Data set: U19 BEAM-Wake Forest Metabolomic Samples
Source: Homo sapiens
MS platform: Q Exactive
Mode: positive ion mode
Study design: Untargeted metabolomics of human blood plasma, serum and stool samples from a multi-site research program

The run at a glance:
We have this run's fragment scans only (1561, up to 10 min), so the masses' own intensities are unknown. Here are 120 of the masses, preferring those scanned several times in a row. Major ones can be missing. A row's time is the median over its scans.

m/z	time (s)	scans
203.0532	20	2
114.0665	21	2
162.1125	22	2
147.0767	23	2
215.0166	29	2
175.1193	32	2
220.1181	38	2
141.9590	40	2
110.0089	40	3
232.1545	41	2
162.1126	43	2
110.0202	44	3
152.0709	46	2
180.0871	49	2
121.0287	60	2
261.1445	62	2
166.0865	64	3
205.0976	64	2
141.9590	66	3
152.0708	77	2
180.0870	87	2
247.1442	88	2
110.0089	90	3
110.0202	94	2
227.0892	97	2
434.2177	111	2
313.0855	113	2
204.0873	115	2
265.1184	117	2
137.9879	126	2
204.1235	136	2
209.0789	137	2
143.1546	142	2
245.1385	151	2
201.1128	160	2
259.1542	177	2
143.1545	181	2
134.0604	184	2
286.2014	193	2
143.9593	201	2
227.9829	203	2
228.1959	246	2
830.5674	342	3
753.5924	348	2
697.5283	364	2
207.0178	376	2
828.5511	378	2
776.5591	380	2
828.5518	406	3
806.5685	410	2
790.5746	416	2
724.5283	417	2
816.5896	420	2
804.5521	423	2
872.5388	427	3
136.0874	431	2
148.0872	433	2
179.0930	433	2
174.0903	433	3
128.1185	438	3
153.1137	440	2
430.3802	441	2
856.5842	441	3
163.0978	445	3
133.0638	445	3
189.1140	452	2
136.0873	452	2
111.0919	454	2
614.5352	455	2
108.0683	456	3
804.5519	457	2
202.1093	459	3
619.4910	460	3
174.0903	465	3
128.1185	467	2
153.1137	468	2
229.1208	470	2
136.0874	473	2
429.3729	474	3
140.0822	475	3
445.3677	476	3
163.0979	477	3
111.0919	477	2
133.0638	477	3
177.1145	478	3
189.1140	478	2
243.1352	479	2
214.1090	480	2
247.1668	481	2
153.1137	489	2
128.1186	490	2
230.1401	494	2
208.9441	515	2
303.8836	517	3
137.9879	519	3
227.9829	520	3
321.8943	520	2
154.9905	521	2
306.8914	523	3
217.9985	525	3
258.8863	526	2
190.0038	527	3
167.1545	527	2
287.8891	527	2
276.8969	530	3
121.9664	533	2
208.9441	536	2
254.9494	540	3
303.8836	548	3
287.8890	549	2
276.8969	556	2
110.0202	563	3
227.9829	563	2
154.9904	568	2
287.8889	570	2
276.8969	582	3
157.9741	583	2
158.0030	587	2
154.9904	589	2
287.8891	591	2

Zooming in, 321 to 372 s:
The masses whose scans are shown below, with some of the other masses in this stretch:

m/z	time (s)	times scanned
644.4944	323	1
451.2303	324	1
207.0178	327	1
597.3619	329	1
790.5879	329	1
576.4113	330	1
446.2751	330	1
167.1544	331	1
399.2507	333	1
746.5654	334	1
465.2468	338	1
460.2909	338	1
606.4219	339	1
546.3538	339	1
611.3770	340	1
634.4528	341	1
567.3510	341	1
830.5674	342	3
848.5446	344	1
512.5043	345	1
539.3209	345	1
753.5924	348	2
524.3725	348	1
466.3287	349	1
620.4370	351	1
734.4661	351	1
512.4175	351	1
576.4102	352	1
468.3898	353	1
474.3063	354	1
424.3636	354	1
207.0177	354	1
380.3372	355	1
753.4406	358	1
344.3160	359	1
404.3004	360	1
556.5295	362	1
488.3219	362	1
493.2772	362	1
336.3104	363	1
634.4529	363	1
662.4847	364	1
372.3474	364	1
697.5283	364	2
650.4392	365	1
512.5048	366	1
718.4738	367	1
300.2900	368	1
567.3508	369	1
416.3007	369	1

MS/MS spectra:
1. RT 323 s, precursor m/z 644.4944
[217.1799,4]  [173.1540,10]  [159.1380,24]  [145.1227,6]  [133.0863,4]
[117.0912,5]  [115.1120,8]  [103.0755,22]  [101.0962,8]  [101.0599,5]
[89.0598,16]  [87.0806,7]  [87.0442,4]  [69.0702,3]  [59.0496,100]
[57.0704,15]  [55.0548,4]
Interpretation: Ion C32H70NO11+, likely [M+NH4]+ of C32H66O11; structure open.
Assigned peaks:
  173.1540 = C10H21O2+
  159.1380 = C9H19O2+
  145.1227 = C8H17O2+
  133.0863 = C6H13O3+
  117.0912 = C6H13O2+
  115.1120 = C7H15O+
  103.0755 = C5H11O2+
  101.0962 = C6H13O+
  101.0599 = C5H9O2+
  89.0598 = C4H9O2+
  87.0806 = C5H11O+
  87.0442 = C4H7O2+
  59.0496 = C3H7O+
  57.0704 = C4H9+

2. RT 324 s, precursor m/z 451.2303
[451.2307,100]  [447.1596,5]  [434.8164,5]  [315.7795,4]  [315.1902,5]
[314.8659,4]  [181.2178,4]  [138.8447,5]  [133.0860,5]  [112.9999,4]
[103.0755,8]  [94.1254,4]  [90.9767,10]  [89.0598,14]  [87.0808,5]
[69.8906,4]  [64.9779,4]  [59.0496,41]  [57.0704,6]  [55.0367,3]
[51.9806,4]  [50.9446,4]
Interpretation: Ion C22H36NaO8+, likely [M+Na]+ of C22H36O8; structure open. This ion alone may not settle the call.
Assigned peaks:
  451.2307 = precursor
  133.0860 = C6H13O3+
  103.0755 = C5H11O2+
  89.0598 = C4H9O2+
  87.0808 = C5H11O+
  59.0496 = C3H7O+
  57.0704 = C4H9+

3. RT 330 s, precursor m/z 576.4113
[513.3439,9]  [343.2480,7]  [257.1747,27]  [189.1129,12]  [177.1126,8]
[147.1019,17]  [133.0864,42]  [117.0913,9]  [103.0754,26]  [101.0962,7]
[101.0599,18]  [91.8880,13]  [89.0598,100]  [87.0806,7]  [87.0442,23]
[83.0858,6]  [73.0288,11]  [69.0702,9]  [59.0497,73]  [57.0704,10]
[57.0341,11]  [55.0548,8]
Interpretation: Ion C30H58NO9+, likely [M+NH4]+ of C30H54O9; structure open. A better scan would help confirm this.
Ranked candidates for C30H54O9 [M+NH4]+:
  Anapoe-X-114, CC(C)(C)CC(C)(C)c1ccc(OCCOCCOCCOCCOCCOCCOCCOCCO)cc1 0.43
  CCCCCCCCc1ccc(OCCOCCOCCOCCOCCOCCOCCOCCO)cc1 0.09
  other 0.48
Assigned peaks:
  513.3439 = C28H49O8+
  343.2480 = C19H35O5+
  257.1747 = C14H25O4+
  189.1129 = C9H17O4+
  177.1126 = C8H17O4+
  147.1019 = C7H15O3+
  133.0864 = C6H13O3+
  117.0913 = C6H13O2+
  103.0754 = C5H11O2+
  101.0962 = C6H13O+
  101.0599 = C5H9O2+
  89.0598 = C4H9O2+
  87.0806 = C5H11O+
  87.0442 = C4H7O2+
  83.0858 = C6H11+
  73.0288 = C3H5O2+
  69.0702 = C5H9+
  59.0497 = C3H7O+
  57.0704 = C4H9+
  57.0341 = C3H5O+
  55.0548 = C4H7+

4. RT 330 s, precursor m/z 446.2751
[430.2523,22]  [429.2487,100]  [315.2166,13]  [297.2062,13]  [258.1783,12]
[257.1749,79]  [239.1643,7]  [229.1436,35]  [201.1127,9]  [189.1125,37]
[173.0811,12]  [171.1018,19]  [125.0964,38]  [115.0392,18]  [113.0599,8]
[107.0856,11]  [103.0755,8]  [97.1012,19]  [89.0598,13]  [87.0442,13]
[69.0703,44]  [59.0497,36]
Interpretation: Ion C22H40NO8+, likely [M+NH4]+ of C22H36O8; structure open.
Assigned peaks:
  429.2487 = C22H37O8+ loss of NH3
  315.2166 = C17H31O5+
  297.2062 = C17H29O4+
  257.1749 = C14H25O4+
  239.1643 = C14H23O3+
  229.1436 = C12H21O4+
  201.1127 = C10H17O4+
  189.1125 = C9H17O4+
  173.0811 = C8H13O4+
  171.1018 = C9H15O3+
  125.0964 = C8H13O+
  115.0392 = C5H7O3+
  113.0599 = C6H9O2+
  107.0856 = C8H11+
  103.0755 = C5H11O2+
  97.1012 = C7H13+
  89.0598 = C4H9O2+
  87.0442 = C4H7O2+
  69.0703 = C5H9+
  59.0497 = C3H7O+

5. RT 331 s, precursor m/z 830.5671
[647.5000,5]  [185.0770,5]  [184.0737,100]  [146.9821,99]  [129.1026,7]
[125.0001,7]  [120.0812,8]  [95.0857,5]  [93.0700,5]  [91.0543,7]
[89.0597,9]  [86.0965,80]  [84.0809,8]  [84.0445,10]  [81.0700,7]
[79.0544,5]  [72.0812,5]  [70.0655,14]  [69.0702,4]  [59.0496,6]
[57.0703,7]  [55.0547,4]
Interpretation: Best ion formula, uncertain: C46H82NNaO8P+. Class: Glycerophospholipids.
Assigned peaks:
  146.9821 = C2H5NaO4P+
  120.0812 = C8H10N+
  95.0857 = C7H11+
  93.0700 = C7H9+
  91.0543 = C7H7+
  86.0965 = C5H12N+
  84.0809 = C5H10N+
  84.0445 = C4H6NO+
  81.0700 = C6H9+
  79.0544 = C6H7+
  72.0812 = C4H10N+
  70.0655 = C4H8N+
  69.0702 = C5H9+
  59.0496 = C3H7O+
  57.0703 = C4H9+
  55.0547 = C4H7+

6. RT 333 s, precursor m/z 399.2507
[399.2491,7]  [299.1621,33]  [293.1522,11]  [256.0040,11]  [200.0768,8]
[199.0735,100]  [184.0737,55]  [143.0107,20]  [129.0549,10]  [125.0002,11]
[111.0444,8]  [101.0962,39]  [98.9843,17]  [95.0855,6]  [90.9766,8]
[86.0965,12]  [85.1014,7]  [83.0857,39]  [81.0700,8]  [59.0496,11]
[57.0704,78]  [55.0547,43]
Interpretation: By mass alone: 129.0549 C6H9O3+, 111.0444 C6H7O2+, 101.0962 C6H13O+, 95.0855 C7H11+, 86.0965 C5H12N+, 85.1014 C6H13+, 83.0857 C6H11+, 81.0700 C6H9+, 59.0496 C3H7O+, 57.0704 C4H9+, 55.0547 C4H7+. Formula: undetermined. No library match.

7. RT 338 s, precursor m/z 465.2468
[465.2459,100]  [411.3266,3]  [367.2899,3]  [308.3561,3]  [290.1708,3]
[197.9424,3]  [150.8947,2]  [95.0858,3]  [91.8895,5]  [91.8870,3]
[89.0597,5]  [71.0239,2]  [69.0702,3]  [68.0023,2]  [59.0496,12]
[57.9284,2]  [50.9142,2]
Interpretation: Ion formula C23H38NaO8+; adduct and structure open. This ion alone may not settle the call.

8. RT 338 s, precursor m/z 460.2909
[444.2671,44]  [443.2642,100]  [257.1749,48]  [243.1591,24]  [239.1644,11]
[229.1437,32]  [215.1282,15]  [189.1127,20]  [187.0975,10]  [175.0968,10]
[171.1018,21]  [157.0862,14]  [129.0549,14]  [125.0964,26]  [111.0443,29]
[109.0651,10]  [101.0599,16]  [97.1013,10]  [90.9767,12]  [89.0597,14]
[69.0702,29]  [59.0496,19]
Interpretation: Ion C23H42NO8+, likely [M+NH4]+ of C23H38O8; structure open.
Assigned peaks:
  443.2642 = C23H39O8+ loss of NH3
  257.1749 = C14H25O4+
  243.1591 = C13H23O4+
  239.1644 = C14H23O3+
  229.1437 = C12H21O4+
  215.1282 = C11H19O4+
  189.1127 = C9H17O4+
  187.0975 = C9H15O4+
  175.0968 = C8H15O4+
  171.1018 = C9H15O3+
  157.0862 = C8H13O3+
  129.0549 = C6H9O3+
  125.0964 = C8H13O+
  111.0443 = C6H7O2+
  109.0651 = C7H9O+
  101.0599 = C5H9O2+
  97.1013 = C7H13+
  89.0597 = C4H9O2+
  69.0702 = C5H9+
  59.0496 = C3H7O+

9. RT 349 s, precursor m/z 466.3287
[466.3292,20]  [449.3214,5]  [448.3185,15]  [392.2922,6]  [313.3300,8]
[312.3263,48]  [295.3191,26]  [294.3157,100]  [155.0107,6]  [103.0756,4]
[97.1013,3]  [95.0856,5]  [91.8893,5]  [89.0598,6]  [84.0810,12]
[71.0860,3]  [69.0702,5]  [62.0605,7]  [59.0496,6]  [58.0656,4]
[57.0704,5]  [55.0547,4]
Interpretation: Ion C23H49NO6P+, likely [M+H]+ of C23H48NO6P; structure open.
Assigned peaks:
  466.3292 = precursor
  448.3185 = C23H47NO5P+ loss of H2O
  392.2922 = C20H43NO4P+ loss of C3H6O2
  312.3263 = C20H42NO+
  294.3157 = C20H40N+
  155.0107 = C3H8O5P+
  103.0756 = C5H11O2+
  95.0856 = C7H11+
  84.0810 = C5H10N+
  69.0702 = C5H9+
  62.0605 = C2H8NO+
  59.0496 = C3H7O+
  58.0656 = C3H8N+
  57.0704 = C4H9+

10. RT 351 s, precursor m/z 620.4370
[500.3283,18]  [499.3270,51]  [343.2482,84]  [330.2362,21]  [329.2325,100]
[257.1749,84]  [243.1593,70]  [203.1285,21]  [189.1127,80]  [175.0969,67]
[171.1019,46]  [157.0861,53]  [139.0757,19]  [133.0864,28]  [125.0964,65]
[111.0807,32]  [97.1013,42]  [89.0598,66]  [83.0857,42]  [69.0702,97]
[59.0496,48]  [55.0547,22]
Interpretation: Ion C32H62NO10+, likely [M+NH4]+ of C32H58O10; structure open.
Assigned peaks:
  343.2482 = C19H35O5+
  329.2325 = C18H33O5+
  257.1749 = C14H25O4+
  243.1593 = C13H23O4+
  203.1285 = C10H19O4+
  189.1127 = C9H17O4+
  175.0969 = C8H15O4+
  171.1019 = C9H15O3+
  157.0861 = C8H13O3+
  139.0757 = C8H11O2+
  133.0864 = C6H13O3+
  125.0964 = C8H13O+
  111.0807 = C7H11O+
  97.1013 = C7H13+
  89.0598 = C4H9O2+
  83.0857 = C6H11+
  69.0702 = C5H9+
  59.0496 = C3H7O+
  55.0547 = C4H7+

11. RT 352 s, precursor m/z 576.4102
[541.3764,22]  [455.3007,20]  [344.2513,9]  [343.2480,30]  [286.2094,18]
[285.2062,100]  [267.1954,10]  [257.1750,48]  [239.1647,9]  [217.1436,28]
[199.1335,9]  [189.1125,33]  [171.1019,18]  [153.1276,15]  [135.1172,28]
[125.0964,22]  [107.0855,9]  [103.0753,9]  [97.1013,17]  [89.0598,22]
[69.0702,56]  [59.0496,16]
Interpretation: Ion C30H58NO9+, likely [M+NH4]+ of C30H54O9; structure open.
Assigned peaks:
  343.2480 = C19H35O5+
  285.2062 = C16H29O4+
  267.1954 = C16H27O3+
  257.1750 = C14H25O4+
  239.1647 = C14H23O3+
  217.1436 = C11H21O4+
  199.1335 = C11H19O3+
  189.1125 = C9H17O4+
  171.1019 = C9H15O3+
  153.1276 = C10H17O+
  135.1172 = C10H15+
  125.0964 = C8H13O+
  107.0855 = C8H11+
  103.0753 = C5H11O2+
  97.1013 = C7H13+
  89.0598 = C4H9O2+
  69.0702 = C5H9+
  59.0496 = C3H7O+

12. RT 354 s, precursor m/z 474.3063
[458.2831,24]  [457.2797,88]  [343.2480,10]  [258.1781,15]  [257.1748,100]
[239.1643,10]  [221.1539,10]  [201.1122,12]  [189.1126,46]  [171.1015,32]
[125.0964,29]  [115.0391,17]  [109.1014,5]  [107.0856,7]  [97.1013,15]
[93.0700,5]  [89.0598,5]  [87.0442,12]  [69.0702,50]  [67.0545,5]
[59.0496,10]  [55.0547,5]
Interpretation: Ion C24H44NO8+, likely [M+NH4]+ of C24H40O8; structure open.
Assigned peaks:
  457.2797 = C24H41O8+ loss of NH3
  343.2480 = C19H35O5+
  257.1748 = C14H25O4+
  239.1643 = C14H23O3+
  221.1539 = C14H21O2+
  201.1122 = C10H17O4+
  189.1126 = C9H17O4+
  171.1015 = C9H15O3+
  125.0964 = C8H13O+
  115.0391 = C5H7O3+
  109.1014 = C8H13+
  107.0856 = C8H11+
  97.1013 = C7H13+
  93.0700 = C7H9+
  89.0598 = C4H9O2+
  87.0442 = C4H7O2+
  69.0702 = C5H9+
  67.0545 = C5H7+
  59.0496 = C3H7O+
  55.0547 = C4H7+

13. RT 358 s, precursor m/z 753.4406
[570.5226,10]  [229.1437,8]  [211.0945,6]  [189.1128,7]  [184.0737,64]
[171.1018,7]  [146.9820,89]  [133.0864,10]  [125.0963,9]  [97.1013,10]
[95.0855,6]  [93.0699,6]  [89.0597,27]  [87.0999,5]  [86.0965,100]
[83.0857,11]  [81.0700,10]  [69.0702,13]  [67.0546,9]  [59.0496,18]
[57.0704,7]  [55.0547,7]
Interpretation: By mass alone: 171.1018 C9H15O3+, 133.0864 C6H13O3+, 125.0963 C8H13O+, 97.1013 C7H13+, 95.0855 C7H11+, 93.0699 C7H9+, 89.0597 C4H9O2+, 86.0965 C5H12N+, 83.0857 C6H11+, 81.0700 C6H9+, 69.0702 C5H9+, 67.0546 C5H7+, 59.0496 C3H7O+, 57.0704 C4H9+, 55.0547 C4H7+. Possible markers: 89.0597 (polyethylene glycol unit). Formula: undetermined. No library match.

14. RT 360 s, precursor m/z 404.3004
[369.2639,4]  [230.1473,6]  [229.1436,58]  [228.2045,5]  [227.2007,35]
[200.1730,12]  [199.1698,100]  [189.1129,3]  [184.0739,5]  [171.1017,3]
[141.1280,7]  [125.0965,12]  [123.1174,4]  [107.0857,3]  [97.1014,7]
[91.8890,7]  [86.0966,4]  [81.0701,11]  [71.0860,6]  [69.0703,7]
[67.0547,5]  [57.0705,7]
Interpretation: Ion C21H42NO6+, likely [M+NH4]+ of C21H38O6; structure open. Class: Fatty Acyls.
Ranked candidates for C21H38O6 [M+NH4]+:
  CCCCCCCCC(=O)OCC(C)OC(=O)CCCCCCCC(=O)O (in silico) 0.07
  CCCCCCCCC(=O)OCCCOC(=O)CCCCCCCC(=O)O (in silico) 0.05
  CCCCCCCCC(=O)OC(C)COC(=O)CCCCCCCC(=O)O (in silico) 0.03
  other 0.85
Assigned peaks:
  229.1436 = C12H21O4+
  227.2007 = C14H27O2+
  199.1698 = C12H23O2+
  141.1280 = C9H17O+
  125.0965 = C8H13O+
  97.1014 = C7H13+
  81.0701 = C6H9+
  71.0860 = C5H11+
  69.0703 = C5H9+
  67.0547 = C5H7+
  57.0705 = C4H9+

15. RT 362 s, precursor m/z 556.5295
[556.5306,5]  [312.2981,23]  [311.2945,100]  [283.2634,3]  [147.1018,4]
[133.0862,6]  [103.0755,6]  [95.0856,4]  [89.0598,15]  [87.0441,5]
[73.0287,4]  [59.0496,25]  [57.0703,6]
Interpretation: Tentative formulas, best first: C34H70NO4+ 0.58. Under C34H70NO4+: fragment formulas: 311.2945 C20H39O2+, 103.0755 C5H11O2+, 95.0856 C7H11+, 87.0441 C4H7O2+, 59.0496 C3H7O+, 57.0703 C4H9+. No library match.

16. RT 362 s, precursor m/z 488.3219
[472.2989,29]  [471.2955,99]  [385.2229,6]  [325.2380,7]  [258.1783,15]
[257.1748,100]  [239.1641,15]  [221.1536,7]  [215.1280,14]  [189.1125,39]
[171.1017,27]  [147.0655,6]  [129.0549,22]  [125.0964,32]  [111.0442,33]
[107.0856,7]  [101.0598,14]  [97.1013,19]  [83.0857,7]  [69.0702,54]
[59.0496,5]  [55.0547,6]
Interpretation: Ion C25H46NO8+, likely [M+NH4]+ of C25H42O8; structure open.
Ranked candidates for C25H42O8 [M+NH4]+:
  CC1(C)COC(=O)CCCCCCCC(=O)OCC(C)(C)COC(=O)CCCCC(=O)OC1 (in silico) 0.10
  other 0.90
Assigned peaks:
  471.2955 = C25H43O8+ loss of NH3
  385.2229 = C20H33O7+
  325.2380 = C19H33O4+
  257.1748 = C14H25O4+
  239.1641 = C14H23O3+
  221.1536 = C14H21O2+
  215.1280 = C11H19O4+
  189.1125 = C9H17O4+
  171.1017 = C9H15O3+
  147.0655 = C6H11O4+
  129.0549 = C6H9O3+
  125.0964 = C8H13O+
  111.0442 = C6H7O2+
  107.0856 = C8H11+
  101.0598 = C5H9O2+
  97.1013 = C7H13+
  83.0857 = C6H11+
  69.0702 = C5H9+
  59.0496 = C3H7O+
  55.0547 = C4H7+

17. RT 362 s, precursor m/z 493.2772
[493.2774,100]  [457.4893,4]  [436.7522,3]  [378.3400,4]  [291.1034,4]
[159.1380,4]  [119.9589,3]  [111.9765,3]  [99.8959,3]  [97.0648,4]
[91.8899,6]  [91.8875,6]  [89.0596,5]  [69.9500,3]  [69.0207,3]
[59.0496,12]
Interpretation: Appears at about the same time as scan 16, and the two masses fit one molecule, C25H42O8, as [M+NH4]+ there and [M+Na]+ here. So this ion is probably C25H42NaO8+.

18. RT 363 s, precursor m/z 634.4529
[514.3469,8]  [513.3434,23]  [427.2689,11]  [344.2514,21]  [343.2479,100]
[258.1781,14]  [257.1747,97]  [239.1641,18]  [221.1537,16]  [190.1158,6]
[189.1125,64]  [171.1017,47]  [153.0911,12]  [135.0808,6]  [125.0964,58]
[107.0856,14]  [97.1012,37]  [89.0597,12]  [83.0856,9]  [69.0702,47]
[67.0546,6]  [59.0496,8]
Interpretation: Ion C33H64NO10+, likely [M+NH4]+ of C33H60O10; structure open.
Assigned peaks:
  343.2479 = C19H35O5+
  257.1747 = C14H25O4+
  239.1641 = C14H23O3+
  221.1537 = C14H21O2+
  189.1125 = C9H17O4+
  171.1017 = C9H15O3+
  153.0911 = C9H13O2+
  135.0808 = C9H11O+
  125.0964 = C8H13O+
  107.0856 = C8H11+
  97.1012 = C7H13+
  89.0597 = C4H9O2+
  83.0856 = C6H11+
  69.0702 = C5H9+
  67.0546 = C5H7+
  59.0496 = C3H7O+

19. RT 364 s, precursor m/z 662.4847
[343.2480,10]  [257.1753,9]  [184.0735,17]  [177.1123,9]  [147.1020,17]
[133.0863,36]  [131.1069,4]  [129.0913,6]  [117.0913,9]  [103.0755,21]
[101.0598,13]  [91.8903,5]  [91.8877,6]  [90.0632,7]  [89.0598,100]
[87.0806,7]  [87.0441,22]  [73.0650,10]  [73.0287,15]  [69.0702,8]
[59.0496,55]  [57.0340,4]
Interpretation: Tentative formulas, best first: C35H68NO10+ 0.70. Under C35H68NO10+: assigned product ions: 343.2480 C19H35O5+, 257.1753 C14H25O4+, 147.1020 C7H15O3+, 131.1069 C7H15O2+, 129.0913 C7H13O2+, 117.0913 C6H13O2+, 103.0755 C5H11O2+, 101.0598 C5H9O2+, 87.0806 C5H11O+, 87.0441 C4H7O2+, 73.0650 C4H9O+, 73.0287 C3H5O2+, 69.0702 C5H9+, 59.0496 C3H7O+, 57.0340 C3H5O+. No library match.

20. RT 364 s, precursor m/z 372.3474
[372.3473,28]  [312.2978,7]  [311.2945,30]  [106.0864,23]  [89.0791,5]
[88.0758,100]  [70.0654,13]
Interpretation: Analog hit: Lauryl diethanolamide | CCCCCCCCCCCC(=O)N(CCO)CCO | [M+H]+ | delta +84.0939 | +C6H12. 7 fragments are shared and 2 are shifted. Formula C22H45NO3, [M+H]+. Probably C6H12 more (longer chain); the site is not known. The scaffold is a hypothesis.
Assigned peaks:
  372.3473 = precursor
  311.2945 = C20H39O2+ loss of C2H7NO
  106.0864 = C4H12NO2+
  88.0758 = C4H10NO+
  70.0654 = C4H8N+

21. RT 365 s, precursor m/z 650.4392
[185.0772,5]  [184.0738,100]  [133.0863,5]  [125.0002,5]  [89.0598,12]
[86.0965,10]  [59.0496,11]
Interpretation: A weak lead: PC 25:1;O, C33H64NO9P, [M+H]+.
Assigned peaks:
  184.0738 = C5H15NO4P+
  125.0002 = C2H6O4P+
  86.0965 = C5H12N+
  59.0496 = C3H7O+

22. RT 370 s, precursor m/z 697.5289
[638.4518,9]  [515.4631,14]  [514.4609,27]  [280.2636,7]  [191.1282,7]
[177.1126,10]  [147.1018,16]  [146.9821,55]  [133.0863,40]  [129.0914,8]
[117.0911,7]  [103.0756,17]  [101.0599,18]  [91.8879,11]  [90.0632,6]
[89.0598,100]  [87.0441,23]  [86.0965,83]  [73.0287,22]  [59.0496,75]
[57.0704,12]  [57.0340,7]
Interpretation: By mass alone: 147.1018 C7H15O3+, 133.0863 C6H13O3+, 129.0914 C7H13O2+, 117.0911 C6H13O2+, 103.0756 C5H11O2+, 101.0599 C5H9O2+, 89.0598 C4H9O2+, 87.0441 C4H7O2+, 86.0965 C5H12N+, 73.0287 C3H5O2+, 59.0496 C3H7O+, 57.0704 C4H9+, 57.0340 C3H5O+. Possible markers: 133.0863 (polyethylene glycol unit), 89.0598 (polyethylene glycol unit). Formula: undetermined. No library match.

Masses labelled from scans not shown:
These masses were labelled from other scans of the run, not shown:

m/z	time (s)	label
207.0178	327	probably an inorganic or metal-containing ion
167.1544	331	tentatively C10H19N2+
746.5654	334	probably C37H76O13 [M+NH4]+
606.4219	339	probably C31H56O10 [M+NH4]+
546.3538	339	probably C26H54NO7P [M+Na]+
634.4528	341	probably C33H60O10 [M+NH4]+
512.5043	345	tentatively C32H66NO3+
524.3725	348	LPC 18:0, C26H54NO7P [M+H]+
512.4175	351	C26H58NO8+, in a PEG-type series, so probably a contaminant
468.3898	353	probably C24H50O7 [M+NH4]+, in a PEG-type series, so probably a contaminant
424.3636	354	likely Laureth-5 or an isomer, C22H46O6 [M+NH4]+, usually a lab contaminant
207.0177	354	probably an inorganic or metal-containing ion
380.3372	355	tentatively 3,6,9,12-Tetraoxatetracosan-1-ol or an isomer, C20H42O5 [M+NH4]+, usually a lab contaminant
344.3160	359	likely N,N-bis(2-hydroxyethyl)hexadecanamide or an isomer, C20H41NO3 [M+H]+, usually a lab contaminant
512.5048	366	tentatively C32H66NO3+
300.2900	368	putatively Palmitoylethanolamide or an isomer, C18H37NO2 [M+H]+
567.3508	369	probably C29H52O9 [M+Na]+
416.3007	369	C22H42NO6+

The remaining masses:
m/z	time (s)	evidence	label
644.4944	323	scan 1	probably C32H66O11 [M+NH4]+
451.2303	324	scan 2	probably C22H36O8 [M+Na]+
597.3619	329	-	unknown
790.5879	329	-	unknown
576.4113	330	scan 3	probably C30H54O9 [M+NH4]+
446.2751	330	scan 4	probably C22H36O8 [M+NH4]+
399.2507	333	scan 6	unknown
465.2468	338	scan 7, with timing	probably [M+Na]+ of the molecule that gives 460.2909 (C23H38O8)
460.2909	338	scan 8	probably C23H38O8 [M+NH4]+
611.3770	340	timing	probably [M+Na]+ of the molecule that gives 606.4219 (C31H56O10)
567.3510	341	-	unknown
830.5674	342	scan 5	tentatively C46H82NNaO8P+
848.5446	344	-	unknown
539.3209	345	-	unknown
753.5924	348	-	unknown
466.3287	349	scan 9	probably C23H48NO6P [M+H]+
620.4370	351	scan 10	probably C32H58O10 [M+NH4]+
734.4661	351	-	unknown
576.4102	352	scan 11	probably C30H54O9 [M+NH4]+
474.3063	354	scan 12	probably C24H40O8 [M+NH4]+
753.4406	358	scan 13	unknown
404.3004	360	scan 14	probably C21H38O6 [M+NH4]+
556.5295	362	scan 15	unknown
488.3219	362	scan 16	probably C25H42O8 [M+NH4]+
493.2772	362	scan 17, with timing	probably [M+Na]+ of the molecule that gives 488.3219 (C25H42O8)
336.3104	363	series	probably an ethoxylated polymer, in a series with steps of C2H4O
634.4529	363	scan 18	probably C33H60O10 [M+NH4]+
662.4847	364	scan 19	unknown
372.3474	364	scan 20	probably C22H45NO3 [M+H]+
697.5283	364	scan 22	unknown
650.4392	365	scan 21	tentatively PC 25:1;O, C33H64NO9P [M+H]+
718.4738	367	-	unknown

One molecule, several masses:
- At 338 s, 2 masses probably come from one molecule, C23H38O8: 460.2909 [M+NH4]+ and 465.2468 [M+Na]+.
- At 339 s, 2 masses probably come from one molecule, C31H56O10: 606.4219 [M+NH4]+ and 611.3770 [M+Na]+.
- At 362 s, 2 masses probably come from one molecule, C25H42O8: 488.3219 [M+NH4]+ and 493.2772 [M+Na]+.